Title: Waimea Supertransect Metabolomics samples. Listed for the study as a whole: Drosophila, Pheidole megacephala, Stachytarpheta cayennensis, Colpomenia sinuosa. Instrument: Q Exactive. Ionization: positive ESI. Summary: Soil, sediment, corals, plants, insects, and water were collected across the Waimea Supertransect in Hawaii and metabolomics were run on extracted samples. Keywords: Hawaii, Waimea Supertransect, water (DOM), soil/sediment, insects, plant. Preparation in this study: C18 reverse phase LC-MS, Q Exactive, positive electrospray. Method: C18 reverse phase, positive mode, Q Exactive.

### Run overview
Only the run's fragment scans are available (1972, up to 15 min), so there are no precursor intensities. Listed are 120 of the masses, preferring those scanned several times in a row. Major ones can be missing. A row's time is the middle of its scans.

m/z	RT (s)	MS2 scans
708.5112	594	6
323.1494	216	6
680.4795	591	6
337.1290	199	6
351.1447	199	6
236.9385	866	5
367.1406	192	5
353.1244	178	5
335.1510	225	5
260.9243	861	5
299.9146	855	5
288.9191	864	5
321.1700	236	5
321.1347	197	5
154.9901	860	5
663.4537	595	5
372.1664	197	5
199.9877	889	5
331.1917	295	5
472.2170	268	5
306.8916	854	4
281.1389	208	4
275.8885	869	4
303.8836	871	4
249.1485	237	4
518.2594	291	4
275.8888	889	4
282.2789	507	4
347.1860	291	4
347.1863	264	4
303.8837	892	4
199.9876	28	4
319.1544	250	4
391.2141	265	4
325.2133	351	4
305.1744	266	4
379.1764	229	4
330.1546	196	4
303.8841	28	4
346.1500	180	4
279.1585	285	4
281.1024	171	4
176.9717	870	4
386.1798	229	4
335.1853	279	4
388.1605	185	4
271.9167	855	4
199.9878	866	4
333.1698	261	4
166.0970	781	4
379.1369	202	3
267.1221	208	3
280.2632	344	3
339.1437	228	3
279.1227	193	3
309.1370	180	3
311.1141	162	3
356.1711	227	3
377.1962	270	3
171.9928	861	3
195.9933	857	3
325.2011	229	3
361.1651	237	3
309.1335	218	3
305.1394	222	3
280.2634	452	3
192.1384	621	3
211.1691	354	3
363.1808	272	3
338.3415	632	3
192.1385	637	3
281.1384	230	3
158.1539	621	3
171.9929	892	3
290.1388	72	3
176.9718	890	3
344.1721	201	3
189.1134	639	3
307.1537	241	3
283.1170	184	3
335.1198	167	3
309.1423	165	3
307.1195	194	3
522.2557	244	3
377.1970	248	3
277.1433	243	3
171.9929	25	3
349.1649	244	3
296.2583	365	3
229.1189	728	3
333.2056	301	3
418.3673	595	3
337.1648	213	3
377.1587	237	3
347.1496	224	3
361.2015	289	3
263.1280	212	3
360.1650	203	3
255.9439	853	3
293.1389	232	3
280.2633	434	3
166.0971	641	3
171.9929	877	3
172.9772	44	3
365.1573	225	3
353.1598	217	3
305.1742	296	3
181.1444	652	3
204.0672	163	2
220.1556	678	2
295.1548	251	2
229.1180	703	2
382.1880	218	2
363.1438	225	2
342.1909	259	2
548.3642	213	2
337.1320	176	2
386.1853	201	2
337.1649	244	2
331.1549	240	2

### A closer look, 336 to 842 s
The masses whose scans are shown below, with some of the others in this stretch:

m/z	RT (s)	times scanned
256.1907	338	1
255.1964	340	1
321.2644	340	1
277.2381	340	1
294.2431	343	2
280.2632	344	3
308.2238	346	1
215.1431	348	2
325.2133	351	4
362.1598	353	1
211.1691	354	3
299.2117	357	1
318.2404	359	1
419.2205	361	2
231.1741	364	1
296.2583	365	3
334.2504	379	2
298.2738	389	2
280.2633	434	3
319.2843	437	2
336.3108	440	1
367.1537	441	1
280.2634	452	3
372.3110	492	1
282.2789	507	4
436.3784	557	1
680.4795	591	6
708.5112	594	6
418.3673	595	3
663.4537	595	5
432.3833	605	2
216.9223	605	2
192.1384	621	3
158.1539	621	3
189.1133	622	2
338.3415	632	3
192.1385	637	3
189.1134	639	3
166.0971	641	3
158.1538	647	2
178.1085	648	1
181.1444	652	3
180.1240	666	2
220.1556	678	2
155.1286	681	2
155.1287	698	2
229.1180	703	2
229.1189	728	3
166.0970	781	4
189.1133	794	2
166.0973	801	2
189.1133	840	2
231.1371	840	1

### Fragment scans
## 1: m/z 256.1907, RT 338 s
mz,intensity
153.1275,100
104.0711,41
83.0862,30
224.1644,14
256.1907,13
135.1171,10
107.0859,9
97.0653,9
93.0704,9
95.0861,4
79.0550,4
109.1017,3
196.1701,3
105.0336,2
Likely formula C14H25NO3 ([M+H]+, ion C14H26NO3+). Confidence 0.92. Likely class: Carboxylic acids and derivatives.
Peaks:
m/z 79.0550 C6H7+
m/z 83.0862 C6H11+
m/z 93.0704 C7H9+
m/z 95.0861 C7H11+
m/z 97.0653 C6H9O+
m/z 104.0711 C4H10NO2+
m/z 107.0859 C8H11+
m/z 135.1171 C10H15+
m/z 153.1275 C10H17O+
m/z 224.1644 C13H22NO2+
m/z 256.1907 C14H26NO3+ precursor
Possible structures for C14H25NO3 [M+H]+ (probability):
CCCCCCCC=CC(=O)NC(C)C(=O)OC (in silico) (15%)
something else (85%)

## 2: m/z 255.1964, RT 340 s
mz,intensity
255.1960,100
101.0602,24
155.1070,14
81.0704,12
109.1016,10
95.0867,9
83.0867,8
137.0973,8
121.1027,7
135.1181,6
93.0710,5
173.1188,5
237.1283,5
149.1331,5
Ion formula probably C15H27O3+. Confidence 0.80.
Peaks:
m/z 81.0704 C6H9+
m/z 83.0867 C6H11+
m/z 93.0710 C7H9+
m/z 95.0867 C7H11+
m/z 101.0602 C5H9O2+
m/z 109.1016 C8H13+
m/z 135.1181 C10H15+
m/z 137.0973 C9H13O+
m/z 149.1331 C11H17+
m/z 155.1070 C9H15O2+
m/z 255.1960 C15H27O3+ precursor

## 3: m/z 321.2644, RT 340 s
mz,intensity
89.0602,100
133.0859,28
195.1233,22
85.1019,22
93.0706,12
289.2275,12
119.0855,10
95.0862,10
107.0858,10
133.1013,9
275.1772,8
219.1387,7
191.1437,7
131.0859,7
Likely formula C17H36O5 ([M+H]+, ion C17H37O5+). Confidence 0.95. Likely class: Organooxygen compounds.
Peaks:
m/z 85.1019 C6H13+
m/z 93.0706 C7H9+
m/z 95.0862 C7H11+
m/z 107.0858 C8H11+
m/z 119.0855 C9H11+
m/z 131.0859 C10H11+
m/z 133.1013 C10H13+
m/z 195.1233 C8H19O5+
Possible structures for C17H36O5 [M+H]+ (probability):
2-[2-[2-(2-nonoxyethoxy)ethoxy]ethoxy]ethanol, CCCCCCCCCOCCOCCOCCOCCO (17%)
something else (83%)

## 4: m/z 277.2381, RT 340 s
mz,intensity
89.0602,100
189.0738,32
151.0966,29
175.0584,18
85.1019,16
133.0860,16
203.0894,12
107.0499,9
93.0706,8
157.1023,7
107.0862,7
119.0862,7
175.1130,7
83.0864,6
Likely formula C15H32O4 ([M+H]+, ion C15H33O4+). Confidence 0.97.
Peaks:
m/z 83.0864 C6H11+
m/z 85.1019 C6H13+
m/z 93.0706 C7H9+
m/z 107.0862 C8H11+
m/z 119.0862 C9H11+
m/z 151.0966 C6H15O4+
Possible structures for C15H32O4 [M+H]+ (probability):
2-[2-(2-nonoxyethoxy)ethoxy]ethanol, CCCCCCCCCOCCOCCOCCO (16%)
something else (84%)

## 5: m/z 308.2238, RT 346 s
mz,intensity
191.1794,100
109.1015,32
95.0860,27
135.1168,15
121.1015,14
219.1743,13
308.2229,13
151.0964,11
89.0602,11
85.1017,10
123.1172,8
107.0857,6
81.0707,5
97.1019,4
The ion is C18H30NO3+. Confidence 0.99.
Peaks:
m/z 81.0707 C6H9+
m/z 85.1017 C6H13+
m/z 95.0860 C7H11+
m/z 97.1019 C7H13+
m/z 107.0857 C8H11+
m/z 109.1015 C8H13+
m/z 121.1015 C9H13+
m/z 123.1172 C9H15+
m/z 135.1168 C10H15+
m/z 191.1794 C14H23+
m/z 219.1743 C15H23O+
m/z 308.2229 C18H30NO3+ precursor

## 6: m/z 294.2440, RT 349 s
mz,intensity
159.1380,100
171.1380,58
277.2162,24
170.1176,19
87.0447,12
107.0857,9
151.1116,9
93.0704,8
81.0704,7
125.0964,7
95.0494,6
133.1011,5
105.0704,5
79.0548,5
The ion is C18H32NO2+. Confidence 0.99.
Peaks:
m/z 79.0548 C6H7+
m/z 81.0704 C6H9+
m/z 87.0447 C4H7O2+
m/z 93.0704 C7H9+
m/z 95.0494 C6H7O+
m/z 105.0704 C8H9+
m/z 107.0857 C8H11+
m/z 125.0964 C8H13O+
m/z 133.1011 C10H13+
m/z 151.1116 C10H15O+
m/z 159.1380 C9H19O2+
m/z 170.1176 C9H16NO2+
m/z 171.1380 C10H19O2+
m/z 277.2162 C18H29O2+

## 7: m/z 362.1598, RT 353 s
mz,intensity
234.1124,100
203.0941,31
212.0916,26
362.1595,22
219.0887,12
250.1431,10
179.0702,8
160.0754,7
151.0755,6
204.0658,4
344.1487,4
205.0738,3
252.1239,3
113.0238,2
Likely formula C19H23NO6 ([M+H]+, ion C19H24NO6+). Confidence 0.86.
Peaks:
m/z 151.0755 C9H11O2+
m/z 160.0754 C10H10NO+
m/z 179.0702 C10H11O3+
m/z 203.0941 C12H13NO2+•
m/z 204.0658 C11H10NO3+
m/z 212.0916 C10H14NO4+
m/z 219.0887 C12H13NO3+•
m/z 234.1124 C13H16NO3+
m/z 344.1487 C19H22NO5+
m/z 362.1595 C19H24NO6+ precursor

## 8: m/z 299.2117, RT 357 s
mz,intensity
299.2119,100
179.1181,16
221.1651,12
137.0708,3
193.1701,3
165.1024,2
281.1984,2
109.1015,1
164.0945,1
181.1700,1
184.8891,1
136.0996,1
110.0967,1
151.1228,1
Likely formula C19H26N2O ([M+H]+, ion C19H27N2O+). Confidence 0.96. Likely class: Diazines.
Peaks:
m/z 109.1015 C8H13+
m/z 110.0967 C7H12N+
m/z 137.0708 C7H9N2O+
m/z 151.1228 C9H15N2+
m/z 165.1024 C9H13N2O+
m/z 179.1181 C10H15N2O+
m/z 181.1700 C11H21N2+
m/z 193.1701 C12H21N2+
m/z 221.1651 C13H21N2O+
m/z 299.2119 C19H27N2O+ precursor

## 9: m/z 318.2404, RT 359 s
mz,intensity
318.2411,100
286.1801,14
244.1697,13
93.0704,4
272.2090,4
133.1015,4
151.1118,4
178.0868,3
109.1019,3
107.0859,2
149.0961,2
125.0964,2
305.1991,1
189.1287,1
The ion is C18H33NNaO2+. Another ion of the same compound would help confirm this.

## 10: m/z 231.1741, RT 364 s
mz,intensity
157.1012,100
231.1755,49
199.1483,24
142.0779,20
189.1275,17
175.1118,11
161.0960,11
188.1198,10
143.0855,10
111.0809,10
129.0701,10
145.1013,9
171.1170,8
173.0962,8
The ion is C16H23O+. Confidence 1.00.
Peaks:
m/z 111.0809 C7H11O+
m/z 129.0701 C10H9+
m/z 142.0779 C11H10+•
m/z 143.0855 C11H11+
m/z 145.1013 C11H13+
m/z 157.1012 C12H13+
m/z 161.0960 C11H13O+
m/z 171.1170 C13H15+
m/z 173.0962 C12H13O+
m/z 175.1118 C12H15O+
m/z 188.1198 C13H16O+•
m/z 189.1275 C13H17O+
m/z 199.1483 C15H19+
m/z 231.1755 C16H23O+ precursor

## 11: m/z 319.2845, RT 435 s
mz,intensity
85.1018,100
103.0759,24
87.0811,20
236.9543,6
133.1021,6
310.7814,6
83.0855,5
Likely formula C18H38O4 ([M+H]+, ion C18H39O4+). Confidence 0.88.
Peaks:
m/z 83.0855 C6H11+
m/z 85.1018 C6H13+
m/z 87.0811 C5H11O+
m/z 103.0759 C5H11O2+
m/z 133.1021 C10H13+

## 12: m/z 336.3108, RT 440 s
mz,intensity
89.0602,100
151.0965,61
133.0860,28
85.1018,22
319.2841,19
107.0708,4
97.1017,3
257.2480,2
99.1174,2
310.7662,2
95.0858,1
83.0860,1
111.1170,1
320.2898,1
Appears at about the same time as scan 11, and together they fit one molecule, C18H38O4, as [M+H]+ there and [M+NH4]+ here. [M+NH4]+ of C18H38O4; probably Triethylene Glycol Monododecyl Ether, CCCCCCCCCCCCOCCOCCOCCO or a near isomer. Confidence 0.72. Likely class: Organooxygen compounds.
Peaks:
m/z 85.1018 C6H13+
m/z 151.0965 C6H15O4+
m/z 319.2841 C18H39O4+

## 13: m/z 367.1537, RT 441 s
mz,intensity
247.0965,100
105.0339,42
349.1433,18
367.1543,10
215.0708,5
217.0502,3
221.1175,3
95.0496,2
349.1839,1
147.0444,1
The ion is C22H23O5+. Confidence 1.00.
Peaks:
m/z 105.0339 C7H5O+
m/z 215.0708 C13H11O3+
m/z 247.0965 C14H15O4+
m/z 349.1433 C22H21O4+
m/z 367.1543 C22H23O5+ precursor

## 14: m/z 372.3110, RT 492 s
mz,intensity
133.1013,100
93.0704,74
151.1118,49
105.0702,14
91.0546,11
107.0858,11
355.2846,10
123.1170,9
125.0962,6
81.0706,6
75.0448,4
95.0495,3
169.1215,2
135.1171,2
The ion is C21H42NO4+. Confidence 1.00.
Peaks:
m/z 75.0448 C3H7O2+
m/z 81.0706 C6H9+
m/z 91.0546 C7H7+
m/z 93.0704 C7H9+
m/z 105.0702 C8H9+
m/z 107.0858 C8H11+
m/z 123.1170 C9H15+
m/z 125.0962 C8H13O+
m/z 133.1013 C10H13+
m/z 151.1118 C10H15O+
m/z 355.2846 C21H39O4+

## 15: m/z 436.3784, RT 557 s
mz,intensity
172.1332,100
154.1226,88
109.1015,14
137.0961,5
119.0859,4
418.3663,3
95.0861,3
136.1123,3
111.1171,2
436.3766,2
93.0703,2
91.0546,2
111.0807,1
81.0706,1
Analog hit: FA 18:1 amide of gamma-aminobutyric acid | [M+H]+ | delta +68.0626 | +C5H8. Ion C27H50NO3+, neutral C27H49NO3. The scaffold is a hypothesis.
Peaks:
m/z 81.0706 C6H9+
m/z 93.0703 C7H9+
m/z 95.0861 C7H11+
m/z 109.1015 C8H13+
m/z 137.0961 C9H13O+
m/z 154.1226 C9H16NO+
m/z 172.1332 C9H18NO2+
m/z 436.3766 C27H50NO3+ precursor

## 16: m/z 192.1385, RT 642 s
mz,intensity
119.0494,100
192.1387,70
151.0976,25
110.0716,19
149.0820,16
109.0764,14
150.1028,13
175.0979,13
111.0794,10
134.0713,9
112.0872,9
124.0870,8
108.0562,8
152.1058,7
The ion is C12H18NO+.

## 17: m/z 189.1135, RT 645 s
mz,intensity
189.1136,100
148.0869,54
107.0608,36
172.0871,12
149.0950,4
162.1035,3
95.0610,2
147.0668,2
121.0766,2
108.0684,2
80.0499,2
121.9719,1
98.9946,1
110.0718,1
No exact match. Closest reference: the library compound, CCc1noc(C2CN=CNC2)n1 ([M+H-H2O]+ 163.0978), shifted by +26.0157 (+C2H2). That gives C10H13N4+. The scaffold is a hypothesis.
Peaks:
m/z 80.0499 C5H6N+
m/z 95.0610 C5H7N2+
m/z 107.0608 C6H7N2+
m/z 121.0766 C7H9N2+
m/z 148.0869 C8H10N3+
m/z 162.1035 C9H12N3+
m/z 189.1136 C10H13N4+ precursor

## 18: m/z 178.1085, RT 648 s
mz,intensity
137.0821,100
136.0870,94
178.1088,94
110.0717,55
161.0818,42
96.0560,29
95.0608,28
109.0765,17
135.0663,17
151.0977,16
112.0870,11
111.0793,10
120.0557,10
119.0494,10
The ion is C8H12N5+. Confidence 1.00.
Peaks:
m/z 95.0608 C5H7N2+
m/z 96.0560 C4H6N3+
m/z 109.0765 C6H9N2+
m/z 110.0717 C5H8N3+
m/z 112.0870 C5H10N3+
m/z 120.0557 C6H6N3+
m/z 135.0663 C6H7N4+
m/z 136.0870 C7H10N3+
m/z 137.0821 C6H9N4+
m/z 151.0977 C7H11N4+
m/z 161.0818 C8H9N4+
m/z 178.1088 C8H12N5+ precursor

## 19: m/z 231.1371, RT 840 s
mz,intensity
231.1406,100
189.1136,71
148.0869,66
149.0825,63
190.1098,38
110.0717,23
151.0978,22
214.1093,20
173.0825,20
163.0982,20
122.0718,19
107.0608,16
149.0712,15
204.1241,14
Low-mass fragments fit 148.0869 C8H10N3+.

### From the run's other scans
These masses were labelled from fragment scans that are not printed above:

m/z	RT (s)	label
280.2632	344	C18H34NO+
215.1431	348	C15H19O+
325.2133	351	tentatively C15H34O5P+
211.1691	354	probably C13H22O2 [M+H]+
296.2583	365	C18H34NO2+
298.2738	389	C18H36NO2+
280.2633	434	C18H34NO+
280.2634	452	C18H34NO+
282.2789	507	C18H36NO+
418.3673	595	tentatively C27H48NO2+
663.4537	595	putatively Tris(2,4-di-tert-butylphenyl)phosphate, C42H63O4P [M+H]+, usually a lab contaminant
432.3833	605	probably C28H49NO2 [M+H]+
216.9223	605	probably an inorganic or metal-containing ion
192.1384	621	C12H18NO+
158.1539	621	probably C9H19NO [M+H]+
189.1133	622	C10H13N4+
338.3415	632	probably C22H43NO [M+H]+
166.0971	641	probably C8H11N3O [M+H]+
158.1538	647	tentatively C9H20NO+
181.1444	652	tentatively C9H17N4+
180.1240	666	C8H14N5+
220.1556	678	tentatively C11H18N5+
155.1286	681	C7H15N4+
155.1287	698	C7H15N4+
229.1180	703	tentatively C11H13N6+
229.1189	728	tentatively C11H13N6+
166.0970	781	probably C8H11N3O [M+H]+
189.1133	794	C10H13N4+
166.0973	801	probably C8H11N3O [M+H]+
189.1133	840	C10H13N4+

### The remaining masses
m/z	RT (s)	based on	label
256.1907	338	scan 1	probably C14H25NO3 [M+H]+
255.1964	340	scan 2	tentatively C15H27O3+
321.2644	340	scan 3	probably C17H36O5 [M+H]+
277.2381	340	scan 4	probably C15H32O4 [M+H]+
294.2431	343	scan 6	C18H32NO2+
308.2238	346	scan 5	C18H30NO3+
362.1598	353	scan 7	probably C19H23NO6 [M+H]+
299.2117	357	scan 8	probably C19H26N2O [M+H]+
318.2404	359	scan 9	probably C18H33NNaO2+
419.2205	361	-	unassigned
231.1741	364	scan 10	C16H23O+
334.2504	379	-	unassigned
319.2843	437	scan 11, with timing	probably [M+H]+ of the molecule that gives 336.3108 (likely Triethylene Glycol Monododecyl Ether or an isomer), usually a lab contaminant
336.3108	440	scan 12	likely Triethylene Glycol Monododecyl Ether or an isomer, C18H38O4 [M+NH4]+, usually a lab contaminant
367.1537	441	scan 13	C22H23O5+
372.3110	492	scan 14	C21H42NO4+
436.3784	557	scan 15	probably C27H49NO3 [M+H]+
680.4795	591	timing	probably [M+NH4]+ of the molecule that gives 663.4537 (putatively Tris(2,4-di-tert-butylphenyl)phosphate), usually a lab contaminant
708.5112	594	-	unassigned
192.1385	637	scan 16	probably C12H18NO+
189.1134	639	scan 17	C10H13N4+
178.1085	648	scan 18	C8H12N5+
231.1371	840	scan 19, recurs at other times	unassigned (perhaps background, or a peak's tail)

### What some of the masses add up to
- At 440 s, 2 masses probably come from one molecule, likely Triethylene Glycol Monododecyl Ether or an isomer (C18H38O4), usually a lab contaminant: 336.3108 [M+NH4]+ and 319.2843 [M+H]+.
- At 595 s, 2 masses probably come from one molecule, putatively Tris(2,4-di-tert-butylphenyl)phosphate (C42H63O4P), usually a lab contaminant: 663.4537 [M+H]+ and 680.4795 [M+NH4]+.